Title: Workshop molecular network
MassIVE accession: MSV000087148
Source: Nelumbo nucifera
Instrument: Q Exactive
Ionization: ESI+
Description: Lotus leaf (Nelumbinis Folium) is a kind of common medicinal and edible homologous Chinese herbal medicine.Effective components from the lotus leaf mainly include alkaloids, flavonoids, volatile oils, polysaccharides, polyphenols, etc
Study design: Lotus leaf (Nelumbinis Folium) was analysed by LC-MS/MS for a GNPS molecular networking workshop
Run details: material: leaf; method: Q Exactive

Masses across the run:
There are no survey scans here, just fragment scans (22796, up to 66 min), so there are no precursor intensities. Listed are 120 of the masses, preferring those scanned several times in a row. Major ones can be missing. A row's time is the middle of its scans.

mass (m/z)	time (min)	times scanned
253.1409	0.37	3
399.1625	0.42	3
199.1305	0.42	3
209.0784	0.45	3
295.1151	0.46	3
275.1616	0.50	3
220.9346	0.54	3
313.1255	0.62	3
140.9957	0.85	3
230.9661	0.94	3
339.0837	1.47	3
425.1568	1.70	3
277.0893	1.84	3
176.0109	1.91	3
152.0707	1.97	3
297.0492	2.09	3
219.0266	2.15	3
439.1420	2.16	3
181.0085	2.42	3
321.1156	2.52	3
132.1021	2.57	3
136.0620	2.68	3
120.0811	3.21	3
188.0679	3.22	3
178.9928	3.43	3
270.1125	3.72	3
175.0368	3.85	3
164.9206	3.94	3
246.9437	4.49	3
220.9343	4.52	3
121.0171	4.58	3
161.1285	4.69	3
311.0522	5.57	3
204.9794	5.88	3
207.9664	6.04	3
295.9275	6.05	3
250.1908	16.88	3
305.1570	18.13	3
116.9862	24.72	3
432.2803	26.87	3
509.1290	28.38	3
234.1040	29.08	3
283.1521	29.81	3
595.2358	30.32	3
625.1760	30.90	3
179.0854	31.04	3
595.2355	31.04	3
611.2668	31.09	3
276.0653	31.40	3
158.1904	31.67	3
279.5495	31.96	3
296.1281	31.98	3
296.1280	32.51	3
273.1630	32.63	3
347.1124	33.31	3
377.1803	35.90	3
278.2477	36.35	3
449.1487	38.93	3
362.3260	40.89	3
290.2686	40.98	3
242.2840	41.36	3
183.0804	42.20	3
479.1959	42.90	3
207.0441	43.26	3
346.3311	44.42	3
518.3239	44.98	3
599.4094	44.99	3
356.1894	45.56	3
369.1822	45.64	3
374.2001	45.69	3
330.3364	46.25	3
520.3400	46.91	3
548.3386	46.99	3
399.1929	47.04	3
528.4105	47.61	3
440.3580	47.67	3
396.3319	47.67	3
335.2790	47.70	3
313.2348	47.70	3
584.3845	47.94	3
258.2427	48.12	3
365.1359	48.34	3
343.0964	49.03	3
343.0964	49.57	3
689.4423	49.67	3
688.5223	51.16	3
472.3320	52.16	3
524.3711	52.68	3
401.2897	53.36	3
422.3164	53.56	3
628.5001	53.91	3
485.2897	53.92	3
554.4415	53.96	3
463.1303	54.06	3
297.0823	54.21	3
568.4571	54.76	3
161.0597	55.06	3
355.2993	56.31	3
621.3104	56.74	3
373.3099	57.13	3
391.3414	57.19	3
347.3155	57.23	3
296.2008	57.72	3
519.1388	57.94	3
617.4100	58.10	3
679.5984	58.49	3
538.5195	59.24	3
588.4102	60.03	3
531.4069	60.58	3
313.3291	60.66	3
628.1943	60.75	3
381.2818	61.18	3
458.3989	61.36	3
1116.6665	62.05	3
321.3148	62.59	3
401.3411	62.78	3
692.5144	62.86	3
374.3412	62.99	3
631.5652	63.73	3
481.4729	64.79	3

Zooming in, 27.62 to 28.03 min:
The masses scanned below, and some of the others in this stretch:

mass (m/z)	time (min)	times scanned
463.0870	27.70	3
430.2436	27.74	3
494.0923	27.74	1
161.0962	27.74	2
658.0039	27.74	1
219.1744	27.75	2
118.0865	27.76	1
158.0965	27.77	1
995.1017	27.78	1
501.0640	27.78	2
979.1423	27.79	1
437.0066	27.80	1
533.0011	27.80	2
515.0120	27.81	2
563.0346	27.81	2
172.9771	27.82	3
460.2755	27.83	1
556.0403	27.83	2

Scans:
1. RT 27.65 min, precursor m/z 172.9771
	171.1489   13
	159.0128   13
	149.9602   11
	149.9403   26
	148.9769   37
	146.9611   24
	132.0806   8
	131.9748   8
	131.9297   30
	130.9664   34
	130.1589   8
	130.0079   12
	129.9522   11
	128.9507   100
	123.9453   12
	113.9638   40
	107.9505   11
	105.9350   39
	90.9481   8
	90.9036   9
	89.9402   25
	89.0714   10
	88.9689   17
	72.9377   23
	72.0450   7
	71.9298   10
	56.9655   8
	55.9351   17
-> Reads as inorganic or metal-containing ion. Estimated probability 0.80.

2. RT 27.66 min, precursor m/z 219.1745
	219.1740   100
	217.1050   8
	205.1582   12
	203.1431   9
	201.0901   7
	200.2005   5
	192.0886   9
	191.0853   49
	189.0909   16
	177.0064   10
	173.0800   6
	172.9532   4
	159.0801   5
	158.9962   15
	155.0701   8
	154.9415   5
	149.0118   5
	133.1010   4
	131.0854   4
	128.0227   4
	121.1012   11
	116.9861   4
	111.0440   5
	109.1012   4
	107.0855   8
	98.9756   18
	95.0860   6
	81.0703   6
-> Best ion formula, uncertain: C15H23O+.

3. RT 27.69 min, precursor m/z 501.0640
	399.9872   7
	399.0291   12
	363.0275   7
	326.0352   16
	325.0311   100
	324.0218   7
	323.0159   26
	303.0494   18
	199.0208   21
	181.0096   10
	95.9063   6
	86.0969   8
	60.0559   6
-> Composition C21H18NaO13+; not identified further. Another ion of the same compound would help confirm this.

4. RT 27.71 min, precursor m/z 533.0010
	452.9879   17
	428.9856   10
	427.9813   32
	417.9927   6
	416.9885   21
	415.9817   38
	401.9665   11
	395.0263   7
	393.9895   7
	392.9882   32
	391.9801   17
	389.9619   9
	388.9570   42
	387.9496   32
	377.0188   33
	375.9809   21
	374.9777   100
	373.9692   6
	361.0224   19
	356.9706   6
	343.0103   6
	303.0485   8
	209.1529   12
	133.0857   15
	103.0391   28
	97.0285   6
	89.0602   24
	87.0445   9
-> Reads as inorganic or metal-containing ion. Estimated probability 0.80.

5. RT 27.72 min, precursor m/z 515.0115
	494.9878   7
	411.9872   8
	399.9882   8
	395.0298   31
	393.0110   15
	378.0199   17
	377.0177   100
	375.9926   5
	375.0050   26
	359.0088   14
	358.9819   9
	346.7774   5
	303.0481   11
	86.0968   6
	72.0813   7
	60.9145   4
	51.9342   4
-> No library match. Formula: undetermined. Small ions: 86.0968 C5H12N+, 72.0813 C4H10N+.

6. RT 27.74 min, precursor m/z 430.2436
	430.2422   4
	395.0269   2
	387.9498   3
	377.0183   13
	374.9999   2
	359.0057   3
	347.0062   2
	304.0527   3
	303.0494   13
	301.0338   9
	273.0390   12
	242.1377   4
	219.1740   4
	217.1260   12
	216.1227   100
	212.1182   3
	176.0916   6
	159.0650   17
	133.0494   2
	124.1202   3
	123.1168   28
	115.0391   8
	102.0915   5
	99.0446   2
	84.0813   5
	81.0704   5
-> Likely COC(=O)CCC(=O)OCCN1C(C)(C)CC(OC(=O)CCC(=O)OC)CC1(C)C (C21H35NO8, [M+H]+). Estimated probability 0.75.
Chance of each structure for C21H35NO8 [M+H]+:
COC(=O)CCC(=O)OCCN1C(C)(C)CC(OC(=O)CCC(=O)OC)CC1(C)C, p=75%
none of these, p=25%
Peak formulas, by exact mass:
81.0704 = C6H9+
84.0813 = C5H10N+ tetrahydropyridinium (piperidine type)
102.0915 = C5H12NO+
115.0391 = C5H7O3+ (*C(=O)CCC(=O)OC)
123.1168 = C9H15+
159.0650 = C7H11O4+ (*CCOC(=O)CCC(=O)OC)
176.0916 = C7H14NO4+
216.1227 = C10H18NO4+
219.1740 = C15H23O+
430.2422 = precursor

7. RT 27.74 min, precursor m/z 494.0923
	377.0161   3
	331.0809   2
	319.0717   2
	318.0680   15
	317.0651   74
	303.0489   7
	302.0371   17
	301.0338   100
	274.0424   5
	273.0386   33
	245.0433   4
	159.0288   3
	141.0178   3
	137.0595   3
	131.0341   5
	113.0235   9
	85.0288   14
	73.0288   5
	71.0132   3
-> Best ion formula, uncertain: C21H20NO13+. Estimated probability 0.71.
Peak formulas, by exact mass:
73.0288 = C3H5O2+
85.0288 = C4H5O2+
113.0235 = C5H5O3+
131.0341 = C5H7O4+
301.0338 = C15H9O7+
317.0651 = C16H13O7+

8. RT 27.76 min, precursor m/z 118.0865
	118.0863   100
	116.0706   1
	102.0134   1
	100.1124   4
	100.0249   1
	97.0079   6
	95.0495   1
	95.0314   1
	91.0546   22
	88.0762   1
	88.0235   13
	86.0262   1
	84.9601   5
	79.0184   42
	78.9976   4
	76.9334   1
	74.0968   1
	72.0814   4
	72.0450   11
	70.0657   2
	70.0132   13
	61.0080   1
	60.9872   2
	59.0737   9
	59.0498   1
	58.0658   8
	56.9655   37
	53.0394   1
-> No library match. Formula: undetermined. Neutral losses: C2H6O to 72.0450, C2H4O2 to 58.0658. Small ions: 72.0450 C3H6NO+.

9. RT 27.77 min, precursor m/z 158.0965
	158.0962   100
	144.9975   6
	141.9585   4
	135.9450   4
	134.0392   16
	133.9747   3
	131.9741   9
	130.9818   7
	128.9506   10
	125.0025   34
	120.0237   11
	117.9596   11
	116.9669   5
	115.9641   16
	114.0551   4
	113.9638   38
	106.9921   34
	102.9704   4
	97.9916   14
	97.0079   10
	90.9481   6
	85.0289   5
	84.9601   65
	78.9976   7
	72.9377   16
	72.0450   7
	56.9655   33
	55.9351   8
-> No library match. Formula: undetermined.

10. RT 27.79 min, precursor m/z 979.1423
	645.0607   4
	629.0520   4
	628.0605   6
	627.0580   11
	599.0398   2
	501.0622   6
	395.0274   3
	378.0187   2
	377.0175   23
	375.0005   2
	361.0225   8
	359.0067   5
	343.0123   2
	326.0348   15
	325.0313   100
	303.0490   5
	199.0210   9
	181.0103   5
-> Tentatively Quercetin-3-O-glucuronide, O=C(O)C1OC(Oc2c(-c3ccc(O)c(O)c3)oc3cc(O)cc(O)c3c2=O)C(O)C(O)C1O or a related isomer (C21H18O13, [2M+Na]+). Another ion of the same compound would help confirm this. Estimated probability 0.50.
Peak formulas, by exact mass:
181.0103 = C6H6NaO5+
199.0210 = C6H8NaO6+
325.0313 = C15H10NaO7+
627.0580 = C26H20NaO17+

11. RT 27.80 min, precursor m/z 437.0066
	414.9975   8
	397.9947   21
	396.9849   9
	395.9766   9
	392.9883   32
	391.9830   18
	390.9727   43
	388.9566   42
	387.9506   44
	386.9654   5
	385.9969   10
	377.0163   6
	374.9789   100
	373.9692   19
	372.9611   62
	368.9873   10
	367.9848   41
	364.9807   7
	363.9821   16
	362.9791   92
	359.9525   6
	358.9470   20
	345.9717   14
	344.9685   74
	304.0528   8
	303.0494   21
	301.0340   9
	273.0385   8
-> Reads as inorganic or metal-containing ion. Estimated probability 0.80.

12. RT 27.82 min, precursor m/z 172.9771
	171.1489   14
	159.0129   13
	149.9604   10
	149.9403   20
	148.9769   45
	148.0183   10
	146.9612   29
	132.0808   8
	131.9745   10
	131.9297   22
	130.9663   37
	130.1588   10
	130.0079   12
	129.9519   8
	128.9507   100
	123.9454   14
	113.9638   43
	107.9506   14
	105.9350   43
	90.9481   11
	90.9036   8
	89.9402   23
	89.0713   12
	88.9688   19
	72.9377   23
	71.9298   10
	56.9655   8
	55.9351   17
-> Reads as inorganic or metal-containing ion. Estimated probability 0.80.

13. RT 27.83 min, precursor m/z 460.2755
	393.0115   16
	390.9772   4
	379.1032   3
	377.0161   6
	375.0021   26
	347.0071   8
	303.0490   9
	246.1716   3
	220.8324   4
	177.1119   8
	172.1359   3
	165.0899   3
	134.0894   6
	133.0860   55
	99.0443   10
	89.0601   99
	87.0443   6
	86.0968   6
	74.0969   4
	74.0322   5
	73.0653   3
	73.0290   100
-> Likely formula C19H38O11 ([M+NH4]+, ion C19H42NO11+). Estimated probability 0.92. Class: Carboxylic acids and derivatives.
Chance of each structure for C19H38O11 [M+NH4]+:
O=COCCOCCOCCOCCOCCOCCOCCOCCOCCO (in silico), p=21%
none of these, p=79%
Peak formulas, by exact mass:
73.0290 = C3H5O2+
87.0443 = C4H7O2+
89.0601 = C4H9O2+
99.0443 = C5H7O2+
133.0860 = C6H13O3+
177.1119 = C8H17O4+

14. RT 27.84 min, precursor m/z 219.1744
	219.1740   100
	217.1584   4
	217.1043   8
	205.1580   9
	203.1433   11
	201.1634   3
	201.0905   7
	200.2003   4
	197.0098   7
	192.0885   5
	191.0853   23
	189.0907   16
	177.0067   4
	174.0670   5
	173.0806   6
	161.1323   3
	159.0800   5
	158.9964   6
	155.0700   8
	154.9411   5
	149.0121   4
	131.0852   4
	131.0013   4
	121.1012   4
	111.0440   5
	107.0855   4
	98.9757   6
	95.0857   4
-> Best ion formula, uncertain: C15H23O+.

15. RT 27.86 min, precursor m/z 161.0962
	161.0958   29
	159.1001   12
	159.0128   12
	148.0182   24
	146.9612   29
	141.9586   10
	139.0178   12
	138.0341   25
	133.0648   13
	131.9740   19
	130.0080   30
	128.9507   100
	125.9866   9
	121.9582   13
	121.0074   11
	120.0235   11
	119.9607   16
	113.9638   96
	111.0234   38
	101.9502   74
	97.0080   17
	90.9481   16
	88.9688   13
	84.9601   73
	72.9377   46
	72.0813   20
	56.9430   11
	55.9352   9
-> Best ion formula, uncertain: C11H13O+. The call may need more than this one scan. Much of the strong signal is not assigned to this ion.

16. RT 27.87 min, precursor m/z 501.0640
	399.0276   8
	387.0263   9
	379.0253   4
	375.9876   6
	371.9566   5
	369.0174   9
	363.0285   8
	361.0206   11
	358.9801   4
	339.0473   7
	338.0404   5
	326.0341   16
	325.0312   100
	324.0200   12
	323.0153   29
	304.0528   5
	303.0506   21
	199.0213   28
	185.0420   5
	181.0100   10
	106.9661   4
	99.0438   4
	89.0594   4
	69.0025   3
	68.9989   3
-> Likely Quercetin-3-O-glucuronide, O=C(O)C1OC(Oc2c(-c3ccc(O)c(O)c3)oc3cc(O)cc(O)c3c2=O)C(O)C(O)C1O or a close isomer (C21H18O13, [M+Na]+). Estimated probability 0.70.
Peak formulas, by exact mass:
99.0438 = C5H7O2+
181.0100 = C6H6NaO5+
185.0420 = C6H10NaO5+
199.0213 = C6H8NaO6+
303.0506 = C15H11O7+
325.0312 = C15H10NaO7+
339.0473 = C16H12NaO7+

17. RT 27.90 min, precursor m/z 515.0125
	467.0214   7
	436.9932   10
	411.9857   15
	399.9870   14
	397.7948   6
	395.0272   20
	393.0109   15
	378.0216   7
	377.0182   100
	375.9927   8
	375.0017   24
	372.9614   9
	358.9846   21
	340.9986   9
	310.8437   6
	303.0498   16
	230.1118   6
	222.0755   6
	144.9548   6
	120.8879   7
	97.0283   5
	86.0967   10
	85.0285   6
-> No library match. Formula: undetermined. Small ions: 97.0283 C5H5O2+, 86.0967 C5H12N+, 85.0285 C4H5O2+.

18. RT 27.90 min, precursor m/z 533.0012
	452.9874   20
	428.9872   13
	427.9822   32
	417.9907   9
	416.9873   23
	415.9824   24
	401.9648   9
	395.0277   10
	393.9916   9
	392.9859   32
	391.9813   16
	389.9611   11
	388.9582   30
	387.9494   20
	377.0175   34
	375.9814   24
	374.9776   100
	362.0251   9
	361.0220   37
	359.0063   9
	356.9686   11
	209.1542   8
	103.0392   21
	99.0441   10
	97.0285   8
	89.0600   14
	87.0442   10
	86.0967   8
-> Reads as inorganic or metal-containing ion. Estimated probability 0.80.

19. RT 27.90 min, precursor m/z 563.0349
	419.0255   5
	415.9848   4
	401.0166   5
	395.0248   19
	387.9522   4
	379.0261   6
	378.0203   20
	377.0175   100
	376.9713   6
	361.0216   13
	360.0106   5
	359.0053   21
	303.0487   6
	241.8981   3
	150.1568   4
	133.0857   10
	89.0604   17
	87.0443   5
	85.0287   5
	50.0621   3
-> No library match. Formula: undetermined. Small ions: 133.0857 C6H13O3+, 87.0443 C4H7O2+.

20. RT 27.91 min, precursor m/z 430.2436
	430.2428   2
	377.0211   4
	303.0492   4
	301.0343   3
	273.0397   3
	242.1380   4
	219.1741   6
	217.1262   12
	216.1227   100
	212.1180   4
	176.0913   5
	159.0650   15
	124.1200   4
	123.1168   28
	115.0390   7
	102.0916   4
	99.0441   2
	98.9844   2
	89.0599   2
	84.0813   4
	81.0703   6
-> Likely COC(=O)CCC(=O)OCCN1C(C)(C)CC(OC(=O)CCC(=O)OC)CC1(C)C (C21H35NO8, [M+H]+). Estimated probability 0.77.
Chance of each structure for C21H35NO8 [M+H]+:
COC(=O)CCC(=O)OCCN1C(C)(C)CC(OC(=O)CCC(=O)OC)CC1(C)C, p=77%
none of these, p=23%
Peak formulas, by exact mass:
81.0703 = C6H9+
84.0813 = C5H10N+ tetrahydropyridinium (piperidine type)
115.0390 = C5H7O3+ (*C(=O)CCC(=O)OC)
123.1168 = C9H15+
159.0650 = C7H11O4+ (*CCOC(=O)CCC(=O)OC)
176.0913 = C7H14NO4+
216.1227 = C10H18NO4+
219.1741 = C15H23O+
242.1380 = C12H20NO4+
430.2428 = precursor

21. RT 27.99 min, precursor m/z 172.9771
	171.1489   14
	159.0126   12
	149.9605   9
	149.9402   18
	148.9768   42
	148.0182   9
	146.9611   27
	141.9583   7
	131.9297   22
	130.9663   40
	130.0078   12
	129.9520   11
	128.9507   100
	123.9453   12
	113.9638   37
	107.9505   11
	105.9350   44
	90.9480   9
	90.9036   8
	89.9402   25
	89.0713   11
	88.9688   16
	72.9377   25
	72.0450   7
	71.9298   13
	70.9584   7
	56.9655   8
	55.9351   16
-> Reads as inorganic or metal-containing ion. Estimated probability 0.80.

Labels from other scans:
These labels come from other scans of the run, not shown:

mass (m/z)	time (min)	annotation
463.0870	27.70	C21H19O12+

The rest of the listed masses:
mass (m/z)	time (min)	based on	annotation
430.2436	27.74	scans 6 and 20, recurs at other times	likely COC(=O)CCC(=O)OCCN1C(C)(C)CC(OC(=O)CCC(=O)OC)CC1(C)C, C21H35NO8 [M+H]+, usually a lab contaminant (perhaps background, or a peak's tail)
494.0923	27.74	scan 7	tentatively C21H20NO13+
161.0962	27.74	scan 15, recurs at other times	tentatively C11H13O+ (the spectrum may be mixed) (perhaps background, or a peak's tail)
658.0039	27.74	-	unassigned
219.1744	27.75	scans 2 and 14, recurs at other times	tentatively C15H23O+ (perhaps background, or a peak's tail)
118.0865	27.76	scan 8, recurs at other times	unassigned (perhaps background, or a peak's tail)
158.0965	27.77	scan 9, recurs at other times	unassigned (perhaps background, or a peak's tail)
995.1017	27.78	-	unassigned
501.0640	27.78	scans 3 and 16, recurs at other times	likely Quercetin-3-O-glucuronide or an isomer, C21H18O13 [M+Na]+ (perhaps background, or a peak's tail)
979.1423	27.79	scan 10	tentatively Quercetin-3-O-glucuronide or an isomer, C21H18O13 [2M+Na]+
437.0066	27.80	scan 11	probably an inorganic or metal-containing ion
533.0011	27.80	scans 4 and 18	probably an inorganic or metal-containing ion
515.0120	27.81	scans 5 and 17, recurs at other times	unassigned (perhaps background, or a peak's tail)
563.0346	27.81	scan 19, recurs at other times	unassigned (perhaps background, or a peak's tail)
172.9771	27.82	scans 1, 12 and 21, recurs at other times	probably an inorganic or metal-containing ion (perhaps background, or a peak's tail)
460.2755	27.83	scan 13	probably C19H38O11 [M+NH4]+
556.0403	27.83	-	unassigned